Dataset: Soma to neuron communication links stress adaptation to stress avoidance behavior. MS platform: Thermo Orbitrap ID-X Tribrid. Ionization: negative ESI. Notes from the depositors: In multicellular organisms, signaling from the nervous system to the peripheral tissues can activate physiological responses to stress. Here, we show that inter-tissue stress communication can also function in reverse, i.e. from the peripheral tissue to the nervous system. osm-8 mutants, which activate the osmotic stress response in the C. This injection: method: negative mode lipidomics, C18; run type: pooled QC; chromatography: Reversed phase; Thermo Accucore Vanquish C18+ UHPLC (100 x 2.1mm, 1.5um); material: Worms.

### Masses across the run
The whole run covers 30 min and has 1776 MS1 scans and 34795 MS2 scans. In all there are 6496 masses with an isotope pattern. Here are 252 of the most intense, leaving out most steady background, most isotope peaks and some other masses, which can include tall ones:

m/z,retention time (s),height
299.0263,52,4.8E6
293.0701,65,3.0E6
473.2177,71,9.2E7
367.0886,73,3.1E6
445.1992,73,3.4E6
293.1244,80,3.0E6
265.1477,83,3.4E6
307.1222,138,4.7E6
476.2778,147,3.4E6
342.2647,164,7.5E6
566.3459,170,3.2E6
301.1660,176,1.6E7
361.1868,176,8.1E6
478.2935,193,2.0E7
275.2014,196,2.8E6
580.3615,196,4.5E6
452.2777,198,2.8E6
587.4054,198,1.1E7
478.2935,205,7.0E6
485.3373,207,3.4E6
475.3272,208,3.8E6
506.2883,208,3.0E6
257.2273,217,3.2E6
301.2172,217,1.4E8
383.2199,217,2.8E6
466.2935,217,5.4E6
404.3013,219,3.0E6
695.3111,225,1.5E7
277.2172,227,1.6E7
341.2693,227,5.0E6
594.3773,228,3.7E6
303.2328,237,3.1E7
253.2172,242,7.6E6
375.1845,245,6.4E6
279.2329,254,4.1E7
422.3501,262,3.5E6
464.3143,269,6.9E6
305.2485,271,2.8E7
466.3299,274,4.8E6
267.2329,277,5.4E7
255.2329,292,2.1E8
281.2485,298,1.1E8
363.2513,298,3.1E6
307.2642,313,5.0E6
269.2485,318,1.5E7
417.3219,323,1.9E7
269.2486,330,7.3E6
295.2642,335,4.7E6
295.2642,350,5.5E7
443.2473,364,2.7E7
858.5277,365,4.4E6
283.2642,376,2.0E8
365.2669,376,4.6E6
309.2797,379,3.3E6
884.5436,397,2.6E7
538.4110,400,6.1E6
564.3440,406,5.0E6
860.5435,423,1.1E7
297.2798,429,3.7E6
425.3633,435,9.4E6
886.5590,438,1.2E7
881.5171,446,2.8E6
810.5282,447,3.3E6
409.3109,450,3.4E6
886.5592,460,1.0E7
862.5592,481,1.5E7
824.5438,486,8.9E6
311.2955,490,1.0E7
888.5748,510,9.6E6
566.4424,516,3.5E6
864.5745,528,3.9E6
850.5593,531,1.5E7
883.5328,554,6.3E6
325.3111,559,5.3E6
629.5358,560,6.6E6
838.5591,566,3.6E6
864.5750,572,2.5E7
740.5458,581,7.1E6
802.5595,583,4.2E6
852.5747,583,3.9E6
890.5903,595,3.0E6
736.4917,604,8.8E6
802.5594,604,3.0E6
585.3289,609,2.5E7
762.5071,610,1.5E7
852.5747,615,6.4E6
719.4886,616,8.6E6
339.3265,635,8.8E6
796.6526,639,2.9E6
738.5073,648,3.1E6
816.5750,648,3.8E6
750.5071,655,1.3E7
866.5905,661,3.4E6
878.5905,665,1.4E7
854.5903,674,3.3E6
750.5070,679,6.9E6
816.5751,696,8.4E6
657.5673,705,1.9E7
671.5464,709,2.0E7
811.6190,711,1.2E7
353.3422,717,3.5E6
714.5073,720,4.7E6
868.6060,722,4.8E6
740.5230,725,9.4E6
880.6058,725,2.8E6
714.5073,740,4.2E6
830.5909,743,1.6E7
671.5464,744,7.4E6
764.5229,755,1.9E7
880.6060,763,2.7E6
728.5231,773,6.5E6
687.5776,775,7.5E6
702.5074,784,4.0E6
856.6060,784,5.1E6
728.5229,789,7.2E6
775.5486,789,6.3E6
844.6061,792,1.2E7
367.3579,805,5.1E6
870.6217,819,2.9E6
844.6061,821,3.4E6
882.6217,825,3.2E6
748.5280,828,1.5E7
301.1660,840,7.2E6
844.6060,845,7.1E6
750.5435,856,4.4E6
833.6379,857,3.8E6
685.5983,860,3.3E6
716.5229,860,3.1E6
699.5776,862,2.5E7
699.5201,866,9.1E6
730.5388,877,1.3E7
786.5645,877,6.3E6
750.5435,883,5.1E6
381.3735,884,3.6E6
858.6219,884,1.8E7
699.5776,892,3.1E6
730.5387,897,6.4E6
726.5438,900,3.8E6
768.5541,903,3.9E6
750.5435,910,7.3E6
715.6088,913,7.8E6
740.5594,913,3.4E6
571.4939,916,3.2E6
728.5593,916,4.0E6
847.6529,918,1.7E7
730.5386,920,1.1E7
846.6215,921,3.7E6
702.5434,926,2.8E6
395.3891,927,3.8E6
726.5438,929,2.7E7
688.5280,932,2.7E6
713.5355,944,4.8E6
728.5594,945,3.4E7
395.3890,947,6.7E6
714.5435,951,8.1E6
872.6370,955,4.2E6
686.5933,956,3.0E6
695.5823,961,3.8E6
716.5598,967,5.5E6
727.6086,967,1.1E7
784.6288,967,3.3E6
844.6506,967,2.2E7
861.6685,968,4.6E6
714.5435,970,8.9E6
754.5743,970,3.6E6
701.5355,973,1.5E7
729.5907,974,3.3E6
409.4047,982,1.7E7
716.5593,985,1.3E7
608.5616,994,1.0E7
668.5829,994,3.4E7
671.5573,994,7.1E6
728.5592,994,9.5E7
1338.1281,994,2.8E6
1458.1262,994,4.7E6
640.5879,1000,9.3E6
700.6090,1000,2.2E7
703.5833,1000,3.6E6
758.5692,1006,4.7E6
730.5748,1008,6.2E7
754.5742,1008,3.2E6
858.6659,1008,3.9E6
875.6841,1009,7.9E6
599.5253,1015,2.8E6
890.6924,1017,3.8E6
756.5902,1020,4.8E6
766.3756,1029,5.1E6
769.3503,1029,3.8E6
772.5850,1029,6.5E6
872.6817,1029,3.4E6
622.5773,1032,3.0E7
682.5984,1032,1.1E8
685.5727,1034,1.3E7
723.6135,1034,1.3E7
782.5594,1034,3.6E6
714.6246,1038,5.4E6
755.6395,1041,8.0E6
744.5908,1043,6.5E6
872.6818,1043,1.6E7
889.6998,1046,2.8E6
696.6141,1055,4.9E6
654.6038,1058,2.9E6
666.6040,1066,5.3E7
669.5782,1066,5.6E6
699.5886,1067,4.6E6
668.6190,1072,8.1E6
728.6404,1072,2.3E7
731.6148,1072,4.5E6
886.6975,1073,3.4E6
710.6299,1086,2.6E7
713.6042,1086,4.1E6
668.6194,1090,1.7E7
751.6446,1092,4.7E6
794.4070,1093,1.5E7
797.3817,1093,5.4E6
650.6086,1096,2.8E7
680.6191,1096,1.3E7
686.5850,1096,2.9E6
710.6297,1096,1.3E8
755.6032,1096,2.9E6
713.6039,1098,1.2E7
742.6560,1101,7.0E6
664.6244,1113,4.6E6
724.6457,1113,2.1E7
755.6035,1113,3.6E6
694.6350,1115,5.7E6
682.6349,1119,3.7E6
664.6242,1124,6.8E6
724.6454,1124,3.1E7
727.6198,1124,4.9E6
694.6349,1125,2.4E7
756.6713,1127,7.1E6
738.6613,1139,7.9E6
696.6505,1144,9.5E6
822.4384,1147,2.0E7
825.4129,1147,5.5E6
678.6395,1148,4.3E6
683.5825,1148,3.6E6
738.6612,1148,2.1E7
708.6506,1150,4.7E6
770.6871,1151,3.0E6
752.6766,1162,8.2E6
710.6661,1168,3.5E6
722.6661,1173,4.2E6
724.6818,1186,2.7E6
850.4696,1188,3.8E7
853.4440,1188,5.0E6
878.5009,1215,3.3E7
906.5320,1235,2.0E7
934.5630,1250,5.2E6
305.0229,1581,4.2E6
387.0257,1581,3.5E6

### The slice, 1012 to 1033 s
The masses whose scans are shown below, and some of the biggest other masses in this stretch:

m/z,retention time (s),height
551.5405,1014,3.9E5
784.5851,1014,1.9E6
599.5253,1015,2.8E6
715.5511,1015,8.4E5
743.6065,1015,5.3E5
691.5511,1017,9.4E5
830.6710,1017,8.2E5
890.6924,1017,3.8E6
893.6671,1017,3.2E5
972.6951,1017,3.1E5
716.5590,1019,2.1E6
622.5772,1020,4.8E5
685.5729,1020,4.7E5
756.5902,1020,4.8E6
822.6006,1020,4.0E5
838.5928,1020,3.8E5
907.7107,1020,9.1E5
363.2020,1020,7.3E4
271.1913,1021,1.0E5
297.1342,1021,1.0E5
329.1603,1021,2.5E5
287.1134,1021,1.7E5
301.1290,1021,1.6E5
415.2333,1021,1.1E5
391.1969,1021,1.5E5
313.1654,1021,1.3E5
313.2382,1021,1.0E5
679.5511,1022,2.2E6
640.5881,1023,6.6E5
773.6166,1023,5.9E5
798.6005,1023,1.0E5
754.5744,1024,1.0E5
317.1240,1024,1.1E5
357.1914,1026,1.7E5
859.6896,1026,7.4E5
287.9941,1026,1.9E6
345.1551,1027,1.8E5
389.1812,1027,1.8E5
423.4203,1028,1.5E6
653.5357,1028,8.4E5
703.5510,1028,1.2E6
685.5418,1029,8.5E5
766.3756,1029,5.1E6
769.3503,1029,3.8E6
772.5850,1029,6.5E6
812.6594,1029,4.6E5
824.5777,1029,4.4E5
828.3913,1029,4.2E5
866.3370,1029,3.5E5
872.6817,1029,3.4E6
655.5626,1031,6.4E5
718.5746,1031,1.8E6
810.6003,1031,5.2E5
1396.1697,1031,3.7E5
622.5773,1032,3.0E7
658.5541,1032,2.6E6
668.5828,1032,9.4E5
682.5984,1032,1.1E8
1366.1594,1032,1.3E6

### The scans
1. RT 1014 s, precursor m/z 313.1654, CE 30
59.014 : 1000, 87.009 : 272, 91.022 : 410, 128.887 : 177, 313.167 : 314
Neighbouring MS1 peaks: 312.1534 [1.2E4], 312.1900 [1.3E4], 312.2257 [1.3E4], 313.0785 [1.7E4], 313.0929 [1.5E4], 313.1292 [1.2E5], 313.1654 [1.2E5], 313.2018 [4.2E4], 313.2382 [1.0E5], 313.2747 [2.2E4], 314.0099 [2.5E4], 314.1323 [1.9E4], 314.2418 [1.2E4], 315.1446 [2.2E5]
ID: Best ion formula, uncertain: C16H25O6-. The spectrum may be mixed.
Peak assignments: 313.167 C16H25O6- (precursor); 87.009 C3H3O3-; 59.014 C2H3O2-

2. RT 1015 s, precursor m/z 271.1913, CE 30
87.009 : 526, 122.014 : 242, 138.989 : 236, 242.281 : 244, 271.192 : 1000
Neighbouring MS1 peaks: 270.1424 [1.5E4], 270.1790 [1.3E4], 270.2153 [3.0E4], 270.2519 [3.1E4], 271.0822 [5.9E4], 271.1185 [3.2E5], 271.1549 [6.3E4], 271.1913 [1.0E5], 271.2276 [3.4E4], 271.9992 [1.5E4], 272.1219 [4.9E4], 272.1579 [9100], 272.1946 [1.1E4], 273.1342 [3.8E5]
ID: Best ion formula, uncertain: C15H27O4-. The spectrum may be mixed.

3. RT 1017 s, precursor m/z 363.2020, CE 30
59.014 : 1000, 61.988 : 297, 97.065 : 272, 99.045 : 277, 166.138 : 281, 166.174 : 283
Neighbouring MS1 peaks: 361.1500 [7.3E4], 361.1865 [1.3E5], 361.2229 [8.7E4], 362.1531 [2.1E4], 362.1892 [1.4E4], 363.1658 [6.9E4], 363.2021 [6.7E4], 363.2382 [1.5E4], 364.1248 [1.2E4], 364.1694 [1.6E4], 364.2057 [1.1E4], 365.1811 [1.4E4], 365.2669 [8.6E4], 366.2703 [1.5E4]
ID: Composition C17H31O8-; not identified further. A better scan would help confirm this. The spectrum may be mixed.
Peak assignments: 99.045 C5H7O2-; 97.065 C6H9O-; 59.014 C2H3O2-

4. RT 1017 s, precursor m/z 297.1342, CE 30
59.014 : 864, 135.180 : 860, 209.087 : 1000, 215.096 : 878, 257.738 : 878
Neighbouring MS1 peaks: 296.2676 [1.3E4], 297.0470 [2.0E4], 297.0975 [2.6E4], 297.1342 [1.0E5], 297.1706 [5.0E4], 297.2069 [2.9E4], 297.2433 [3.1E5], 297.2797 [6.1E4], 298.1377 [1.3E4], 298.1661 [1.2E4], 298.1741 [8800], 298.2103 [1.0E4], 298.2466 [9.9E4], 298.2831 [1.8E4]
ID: Best ion formula, uncertain: C15H21O6-. A better scan would help confirm this. The spectrum may be mixed.

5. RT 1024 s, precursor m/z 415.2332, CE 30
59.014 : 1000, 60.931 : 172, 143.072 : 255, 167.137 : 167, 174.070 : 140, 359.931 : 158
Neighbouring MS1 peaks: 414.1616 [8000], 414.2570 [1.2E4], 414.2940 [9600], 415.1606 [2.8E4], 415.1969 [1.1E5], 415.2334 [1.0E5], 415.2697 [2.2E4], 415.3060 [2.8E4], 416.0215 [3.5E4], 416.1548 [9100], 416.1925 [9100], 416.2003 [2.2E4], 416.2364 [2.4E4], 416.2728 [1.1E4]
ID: Best ion formula, uncertain: C21H35O8-. The spectrum may be mixed.
Peak assignments: 143.072 C7H11O3-; 59.014 C2H3O2-

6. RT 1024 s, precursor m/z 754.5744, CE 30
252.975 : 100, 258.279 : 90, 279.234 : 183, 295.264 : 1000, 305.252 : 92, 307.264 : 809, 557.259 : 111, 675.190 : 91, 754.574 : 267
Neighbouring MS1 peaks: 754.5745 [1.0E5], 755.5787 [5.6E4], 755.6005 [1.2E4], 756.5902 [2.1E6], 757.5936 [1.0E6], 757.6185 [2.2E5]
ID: Likely formula C43H82NO7P ([M-H]-, ion C43H81NO7P-).
Peak assignments: 754.574 C43H81NO7P- (precursor); 307.264 C20H35O2-; 295.264 C19H35O2-

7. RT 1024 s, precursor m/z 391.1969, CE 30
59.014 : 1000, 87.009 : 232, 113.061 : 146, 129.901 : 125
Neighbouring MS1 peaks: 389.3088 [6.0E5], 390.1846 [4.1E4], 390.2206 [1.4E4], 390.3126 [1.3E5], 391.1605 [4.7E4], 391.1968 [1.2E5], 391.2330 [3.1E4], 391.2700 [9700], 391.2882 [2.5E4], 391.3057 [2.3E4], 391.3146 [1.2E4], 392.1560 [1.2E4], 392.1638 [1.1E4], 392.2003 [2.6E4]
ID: Best ion formula, uncertain: C18H31O9-. The spectrum may be mixed.
Peak assignments: 113.061 C6H9O2-; 87.009 C3H3O3-; 59.014 C2H3O2-

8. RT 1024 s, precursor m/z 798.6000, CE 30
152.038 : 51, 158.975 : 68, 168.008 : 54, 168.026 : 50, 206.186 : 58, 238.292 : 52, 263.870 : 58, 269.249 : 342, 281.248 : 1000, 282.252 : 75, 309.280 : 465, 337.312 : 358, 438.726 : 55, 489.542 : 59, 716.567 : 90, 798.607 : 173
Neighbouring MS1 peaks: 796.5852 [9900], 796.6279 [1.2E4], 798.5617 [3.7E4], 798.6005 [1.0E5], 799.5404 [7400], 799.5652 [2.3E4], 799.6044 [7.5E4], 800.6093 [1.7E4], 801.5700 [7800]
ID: Likely formula C45H86NO8P ([M-H]-, ion C45H85NO8P-). Class: Glycerophospholipids.
Peak assignments: 798.607 C45H85NO8P- (precursor); 309.280 C20H37O2-; 281.248 C18H33O2-; 269.249 C17H33O2-

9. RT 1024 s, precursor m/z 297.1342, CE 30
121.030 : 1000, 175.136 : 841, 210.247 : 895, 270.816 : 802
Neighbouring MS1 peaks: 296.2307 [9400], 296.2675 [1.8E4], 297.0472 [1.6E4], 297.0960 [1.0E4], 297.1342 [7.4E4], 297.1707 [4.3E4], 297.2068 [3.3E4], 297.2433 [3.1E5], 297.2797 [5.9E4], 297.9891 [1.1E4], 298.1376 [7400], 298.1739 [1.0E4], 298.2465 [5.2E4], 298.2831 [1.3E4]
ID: Composition C15H21O6-; not identified further. A better scan would help confirm this. The spectrum may be mixed.

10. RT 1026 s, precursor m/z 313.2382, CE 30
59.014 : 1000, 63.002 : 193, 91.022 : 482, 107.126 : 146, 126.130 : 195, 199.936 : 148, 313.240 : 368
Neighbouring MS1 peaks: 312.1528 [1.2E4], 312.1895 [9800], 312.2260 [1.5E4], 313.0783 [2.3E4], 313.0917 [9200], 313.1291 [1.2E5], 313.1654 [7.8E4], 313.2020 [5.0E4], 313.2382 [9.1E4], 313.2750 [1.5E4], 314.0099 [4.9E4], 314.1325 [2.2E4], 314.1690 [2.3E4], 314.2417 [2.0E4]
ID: Best ion formula, uncertain: C18H33O4-. The spectrum may be mixed.

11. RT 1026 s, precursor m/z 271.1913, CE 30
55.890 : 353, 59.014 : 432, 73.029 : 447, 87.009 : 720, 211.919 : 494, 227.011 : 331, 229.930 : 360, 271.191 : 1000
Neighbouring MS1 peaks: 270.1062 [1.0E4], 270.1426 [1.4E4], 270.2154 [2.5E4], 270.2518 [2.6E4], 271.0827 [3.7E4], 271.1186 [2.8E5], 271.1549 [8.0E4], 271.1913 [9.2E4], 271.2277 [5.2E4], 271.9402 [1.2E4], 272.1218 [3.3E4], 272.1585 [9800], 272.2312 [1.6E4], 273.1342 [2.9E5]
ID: Best ion formula, uncertain: C15H27O4-. The spectrum may be mixed.
Peak assignments: 271.191 C15H27O4- (precursor); 87.009 C3H3O3- loss of C12H24O; 73.029 C3H5O2- loss of C12H22O2; 59.014 C2H3O2-

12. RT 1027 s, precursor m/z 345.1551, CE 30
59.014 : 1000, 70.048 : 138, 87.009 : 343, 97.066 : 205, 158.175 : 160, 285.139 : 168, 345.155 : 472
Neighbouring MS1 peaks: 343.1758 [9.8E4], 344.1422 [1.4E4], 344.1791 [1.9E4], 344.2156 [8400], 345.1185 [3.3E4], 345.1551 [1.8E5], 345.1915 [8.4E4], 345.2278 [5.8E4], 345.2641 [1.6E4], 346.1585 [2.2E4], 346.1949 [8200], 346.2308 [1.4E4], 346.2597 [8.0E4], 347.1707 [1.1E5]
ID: Best ion formula, uncertain: C16H25O8-. The spectrum may be mixed.
Peak assignments: 345.155 C16H25O8- (precursor); 97.066 C6H9O-; 87.009 C3H3O3-; 59.014 C2H3O2-

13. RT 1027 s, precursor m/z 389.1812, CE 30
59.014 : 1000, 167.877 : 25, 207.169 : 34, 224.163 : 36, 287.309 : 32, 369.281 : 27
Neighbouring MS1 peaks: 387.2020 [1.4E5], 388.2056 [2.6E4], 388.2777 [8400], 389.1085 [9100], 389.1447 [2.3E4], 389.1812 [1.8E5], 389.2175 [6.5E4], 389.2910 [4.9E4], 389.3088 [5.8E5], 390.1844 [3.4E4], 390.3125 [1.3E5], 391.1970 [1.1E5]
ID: Best ion formula, uncertain: C18H29O9-. The spectrum may be mixed.
Peak assignments: 59.014 C2H3O2-

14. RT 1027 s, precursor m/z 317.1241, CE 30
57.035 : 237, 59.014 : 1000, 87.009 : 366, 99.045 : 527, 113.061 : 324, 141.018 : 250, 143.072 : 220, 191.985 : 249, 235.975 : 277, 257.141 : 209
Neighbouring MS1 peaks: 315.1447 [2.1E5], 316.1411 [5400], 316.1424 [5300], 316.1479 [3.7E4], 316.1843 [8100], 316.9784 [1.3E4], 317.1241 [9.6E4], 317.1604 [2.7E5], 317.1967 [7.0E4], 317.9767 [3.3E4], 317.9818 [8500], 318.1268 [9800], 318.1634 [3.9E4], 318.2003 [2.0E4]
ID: Best ion formula, uncertain: C14H21O8-. The spectrum may be mixed.
Peak assignments: 143.072 C7H11O3- loss of C7H10O5; 113.061 C6H9O2-; 99.045 C5H7O2-; 87.009 C3H3O3-; 59.014 C2H3O2-; 57.035 C3H5O-

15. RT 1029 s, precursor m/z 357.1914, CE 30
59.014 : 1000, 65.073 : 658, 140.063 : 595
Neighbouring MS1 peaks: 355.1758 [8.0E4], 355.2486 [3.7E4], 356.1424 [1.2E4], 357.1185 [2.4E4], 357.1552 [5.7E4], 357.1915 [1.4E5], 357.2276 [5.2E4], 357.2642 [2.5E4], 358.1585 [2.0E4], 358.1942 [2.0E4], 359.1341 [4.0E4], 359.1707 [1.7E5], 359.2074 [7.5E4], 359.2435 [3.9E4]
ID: Composition C18H29O7-; not identified further. A better scan would help confirm this. The spectrum may be mixed.
Peak assignments: 140.063 C11H8-•; 59.014 C2H3O2-

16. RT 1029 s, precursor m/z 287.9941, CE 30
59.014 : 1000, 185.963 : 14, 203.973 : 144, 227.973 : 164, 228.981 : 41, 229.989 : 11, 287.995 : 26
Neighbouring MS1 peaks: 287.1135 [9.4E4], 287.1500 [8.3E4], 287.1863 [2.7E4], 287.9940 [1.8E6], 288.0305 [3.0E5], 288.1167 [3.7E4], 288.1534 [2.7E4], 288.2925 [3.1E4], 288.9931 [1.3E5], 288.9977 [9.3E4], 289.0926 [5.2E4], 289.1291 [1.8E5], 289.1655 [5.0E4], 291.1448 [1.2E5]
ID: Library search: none. Formula candidates: C8H8N3O5P2- 0.66; C6H11NO8PS- 0.18. Top candidate: [M-H]- of C8H9N3O5P2. Assuming C8H8N3O5P2-: fragments: 227.973 C6H4N3O3P2-, 203.973 C4H4N3O3P2-, 59.014 C2H3O2-. Neutral losses: C2H4O2 to 227.973.

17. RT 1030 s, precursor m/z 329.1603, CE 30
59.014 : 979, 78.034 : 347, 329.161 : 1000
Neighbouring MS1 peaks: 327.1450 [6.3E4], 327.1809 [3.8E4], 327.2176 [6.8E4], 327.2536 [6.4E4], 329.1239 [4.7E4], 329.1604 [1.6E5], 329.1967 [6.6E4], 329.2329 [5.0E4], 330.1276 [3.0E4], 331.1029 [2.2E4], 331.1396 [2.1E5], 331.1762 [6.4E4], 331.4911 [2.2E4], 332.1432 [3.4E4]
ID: Best ion formula, uncertain: C16H25O7-. A better scan would help confirm this.
Peak assignments: 329.161 C16H25O7- (precursor); 59.014 C2H3O2-

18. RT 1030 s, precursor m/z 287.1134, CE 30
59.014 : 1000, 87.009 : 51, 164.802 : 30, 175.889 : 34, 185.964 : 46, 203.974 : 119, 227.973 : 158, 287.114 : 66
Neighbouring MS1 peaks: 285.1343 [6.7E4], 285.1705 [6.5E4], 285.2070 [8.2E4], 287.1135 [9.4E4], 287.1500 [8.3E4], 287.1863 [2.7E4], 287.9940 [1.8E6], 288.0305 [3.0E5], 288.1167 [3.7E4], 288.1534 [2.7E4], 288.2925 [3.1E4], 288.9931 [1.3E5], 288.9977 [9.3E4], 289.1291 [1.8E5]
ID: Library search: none. Formula: undetermined. The spectrum may be mixed.

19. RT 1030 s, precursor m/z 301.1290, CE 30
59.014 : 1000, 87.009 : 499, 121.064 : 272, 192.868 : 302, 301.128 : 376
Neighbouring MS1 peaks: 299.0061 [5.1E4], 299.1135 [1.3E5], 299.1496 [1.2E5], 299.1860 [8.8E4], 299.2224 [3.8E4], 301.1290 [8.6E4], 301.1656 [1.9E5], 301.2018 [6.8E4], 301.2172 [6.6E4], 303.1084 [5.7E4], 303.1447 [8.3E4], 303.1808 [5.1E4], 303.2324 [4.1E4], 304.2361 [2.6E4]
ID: Best ion formula, uncertain: C14H21O7-. The spectrum may be mixed.
Peak assignments: 301.128 C14H21O7- (precursor); 87.009 C3H3O3-; 59.014 C2H3O2-

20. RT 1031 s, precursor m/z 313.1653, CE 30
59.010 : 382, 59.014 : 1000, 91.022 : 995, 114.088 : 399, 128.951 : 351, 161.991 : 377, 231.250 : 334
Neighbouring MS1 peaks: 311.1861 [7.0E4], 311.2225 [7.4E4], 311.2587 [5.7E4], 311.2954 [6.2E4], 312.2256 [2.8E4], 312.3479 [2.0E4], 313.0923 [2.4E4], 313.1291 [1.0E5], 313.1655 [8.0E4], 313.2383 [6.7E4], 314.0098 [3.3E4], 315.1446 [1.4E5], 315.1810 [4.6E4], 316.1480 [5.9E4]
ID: Best ion formula, uncertain: C16H25O6-. A better scan would help confirm this. Some main peaks are unassigned, so the spectrum may be mixed. The spectrum may be mixed.

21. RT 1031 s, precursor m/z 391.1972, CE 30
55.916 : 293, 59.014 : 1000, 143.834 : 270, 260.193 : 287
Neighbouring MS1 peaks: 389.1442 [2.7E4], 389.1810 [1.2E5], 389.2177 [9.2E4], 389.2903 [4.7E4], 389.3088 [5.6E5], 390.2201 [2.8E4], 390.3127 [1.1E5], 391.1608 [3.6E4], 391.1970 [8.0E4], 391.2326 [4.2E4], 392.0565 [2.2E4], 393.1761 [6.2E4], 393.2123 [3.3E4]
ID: Best ion formula, uncertain: C18H31O9-. A better scan would help confirm this.
Peak assignments: 59.014 C2H3O2-

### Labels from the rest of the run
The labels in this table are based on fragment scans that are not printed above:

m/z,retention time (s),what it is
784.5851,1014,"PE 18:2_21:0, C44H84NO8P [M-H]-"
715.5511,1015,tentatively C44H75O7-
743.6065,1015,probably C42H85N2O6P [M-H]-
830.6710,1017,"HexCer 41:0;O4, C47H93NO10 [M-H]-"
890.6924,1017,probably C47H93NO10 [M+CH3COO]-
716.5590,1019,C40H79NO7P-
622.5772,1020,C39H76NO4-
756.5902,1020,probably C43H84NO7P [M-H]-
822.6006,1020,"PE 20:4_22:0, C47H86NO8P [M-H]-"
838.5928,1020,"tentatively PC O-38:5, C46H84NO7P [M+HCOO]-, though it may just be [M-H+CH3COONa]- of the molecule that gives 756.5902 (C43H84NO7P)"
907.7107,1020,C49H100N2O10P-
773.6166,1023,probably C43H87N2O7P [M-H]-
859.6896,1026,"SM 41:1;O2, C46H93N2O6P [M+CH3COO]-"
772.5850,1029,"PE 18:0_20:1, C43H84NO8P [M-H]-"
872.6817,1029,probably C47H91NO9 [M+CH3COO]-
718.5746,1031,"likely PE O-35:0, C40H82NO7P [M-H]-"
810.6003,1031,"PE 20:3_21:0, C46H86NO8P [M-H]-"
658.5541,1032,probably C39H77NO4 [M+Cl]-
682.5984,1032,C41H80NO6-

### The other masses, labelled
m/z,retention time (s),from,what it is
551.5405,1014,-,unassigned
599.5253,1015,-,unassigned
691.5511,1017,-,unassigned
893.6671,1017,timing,probably [M+NO3]- of the molecule that gives 830.6710 (HexCer 41:0;O4)
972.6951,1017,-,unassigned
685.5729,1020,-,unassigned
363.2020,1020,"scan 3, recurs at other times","probably C17H31O8- (the spectrum may be mixed) (perhaps background, or a peak's tail)"
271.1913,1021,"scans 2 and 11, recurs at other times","tentatively C15H27O4- (the spectrum may be mixed) (perhaps background, or a peak's tail)"
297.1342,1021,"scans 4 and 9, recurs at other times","tentatively C15H21O6- (the spectrum may be mixed) (perhaps background, or a peak's tail)"
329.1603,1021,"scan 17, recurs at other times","tentatively C16H25O7- (perhaps background, or a peak's tail)"
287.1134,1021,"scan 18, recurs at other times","unassigned (perhaps background, or a peak's tail)"
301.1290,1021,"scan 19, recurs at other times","tentatively C14H21O7- (the spectrum may be mixed) (perhaps background, or a peak's tail)"
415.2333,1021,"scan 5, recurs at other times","tentatively C21H35O8- (the spectrum may be mixed) (perhaps background, or a peak's tail)"
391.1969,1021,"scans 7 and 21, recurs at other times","tentatively C18H31O9- (the spectrum may be mixed) (perhaps background, or a peak's tail)"
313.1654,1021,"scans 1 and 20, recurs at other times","tentatively C16H25O6- (the spectrum may be mixed) (perhaps background, or a peak's tail)"
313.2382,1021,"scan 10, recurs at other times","tentatively C18H33O4- (the spectrum may be mixed) (perhaps background, or a peak's tail)"
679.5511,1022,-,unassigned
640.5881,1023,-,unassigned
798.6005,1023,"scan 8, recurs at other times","probably C45H86NO8P [M-H]- (perhaps background, or a peak's tail)"
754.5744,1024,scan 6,probably C43H82NO7P [M-H]-
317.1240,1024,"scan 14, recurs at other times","tentatively C14H21O8- (the spectrum may be mixed) (perhaps background, or a peak's tail)"
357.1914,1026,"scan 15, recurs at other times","probably C18H29O7- (the spectrum may be mixed) (perhaps background, or a peak's tail)"
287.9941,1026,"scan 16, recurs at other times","unassigned (perhaps background, or a peak's tail)"
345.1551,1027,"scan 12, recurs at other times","tentatively C16H25O8- (the spectrum may be mixed) (perhaps background, or a peak's tail)"
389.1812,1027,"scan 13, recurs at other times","tentatively C18H29O9- (the spectrum may be mixed) (perhaps background, or a peak's tail)"
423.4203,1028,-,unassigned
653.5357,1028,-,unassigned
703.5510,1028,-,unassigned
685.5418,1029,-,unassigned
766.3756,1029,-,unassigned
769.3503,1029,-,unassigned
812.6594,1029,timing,probably [M-H]- of the molecule that gives 872.6817 (C47H91NO9)
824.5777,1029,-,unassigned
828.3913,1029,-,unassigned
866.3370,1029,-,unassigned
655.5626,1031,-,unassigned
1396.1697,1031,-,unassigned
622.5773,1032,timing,probably [M-H]- of the molecule that gives 658.5541 (C39H77NO4)
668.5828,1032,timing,probably [M+HCOO]- of the molecule that gives 658.5541 (C39H77NO4)
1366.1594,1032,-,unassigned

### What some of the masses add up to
- At 1017 s, 2 masses probably come from one molecule, HexCer 41:0;O4 (C47H93NO10): 830.6710 [M-H]- and 893.6671 [M+NO3]-.
- At 1029 s, 2 masses probably come from one molecule, C47H91NO9: 872.6817 [M+CH3COO]- and 812.6594 [M-H]-.
- At 1032 s, 3 masses probably come from one molecule, C39H77NO4: 658.5541 [M+Cl]-, 622.5773 [M-H]- and 668.5828 [M+HCOO]-.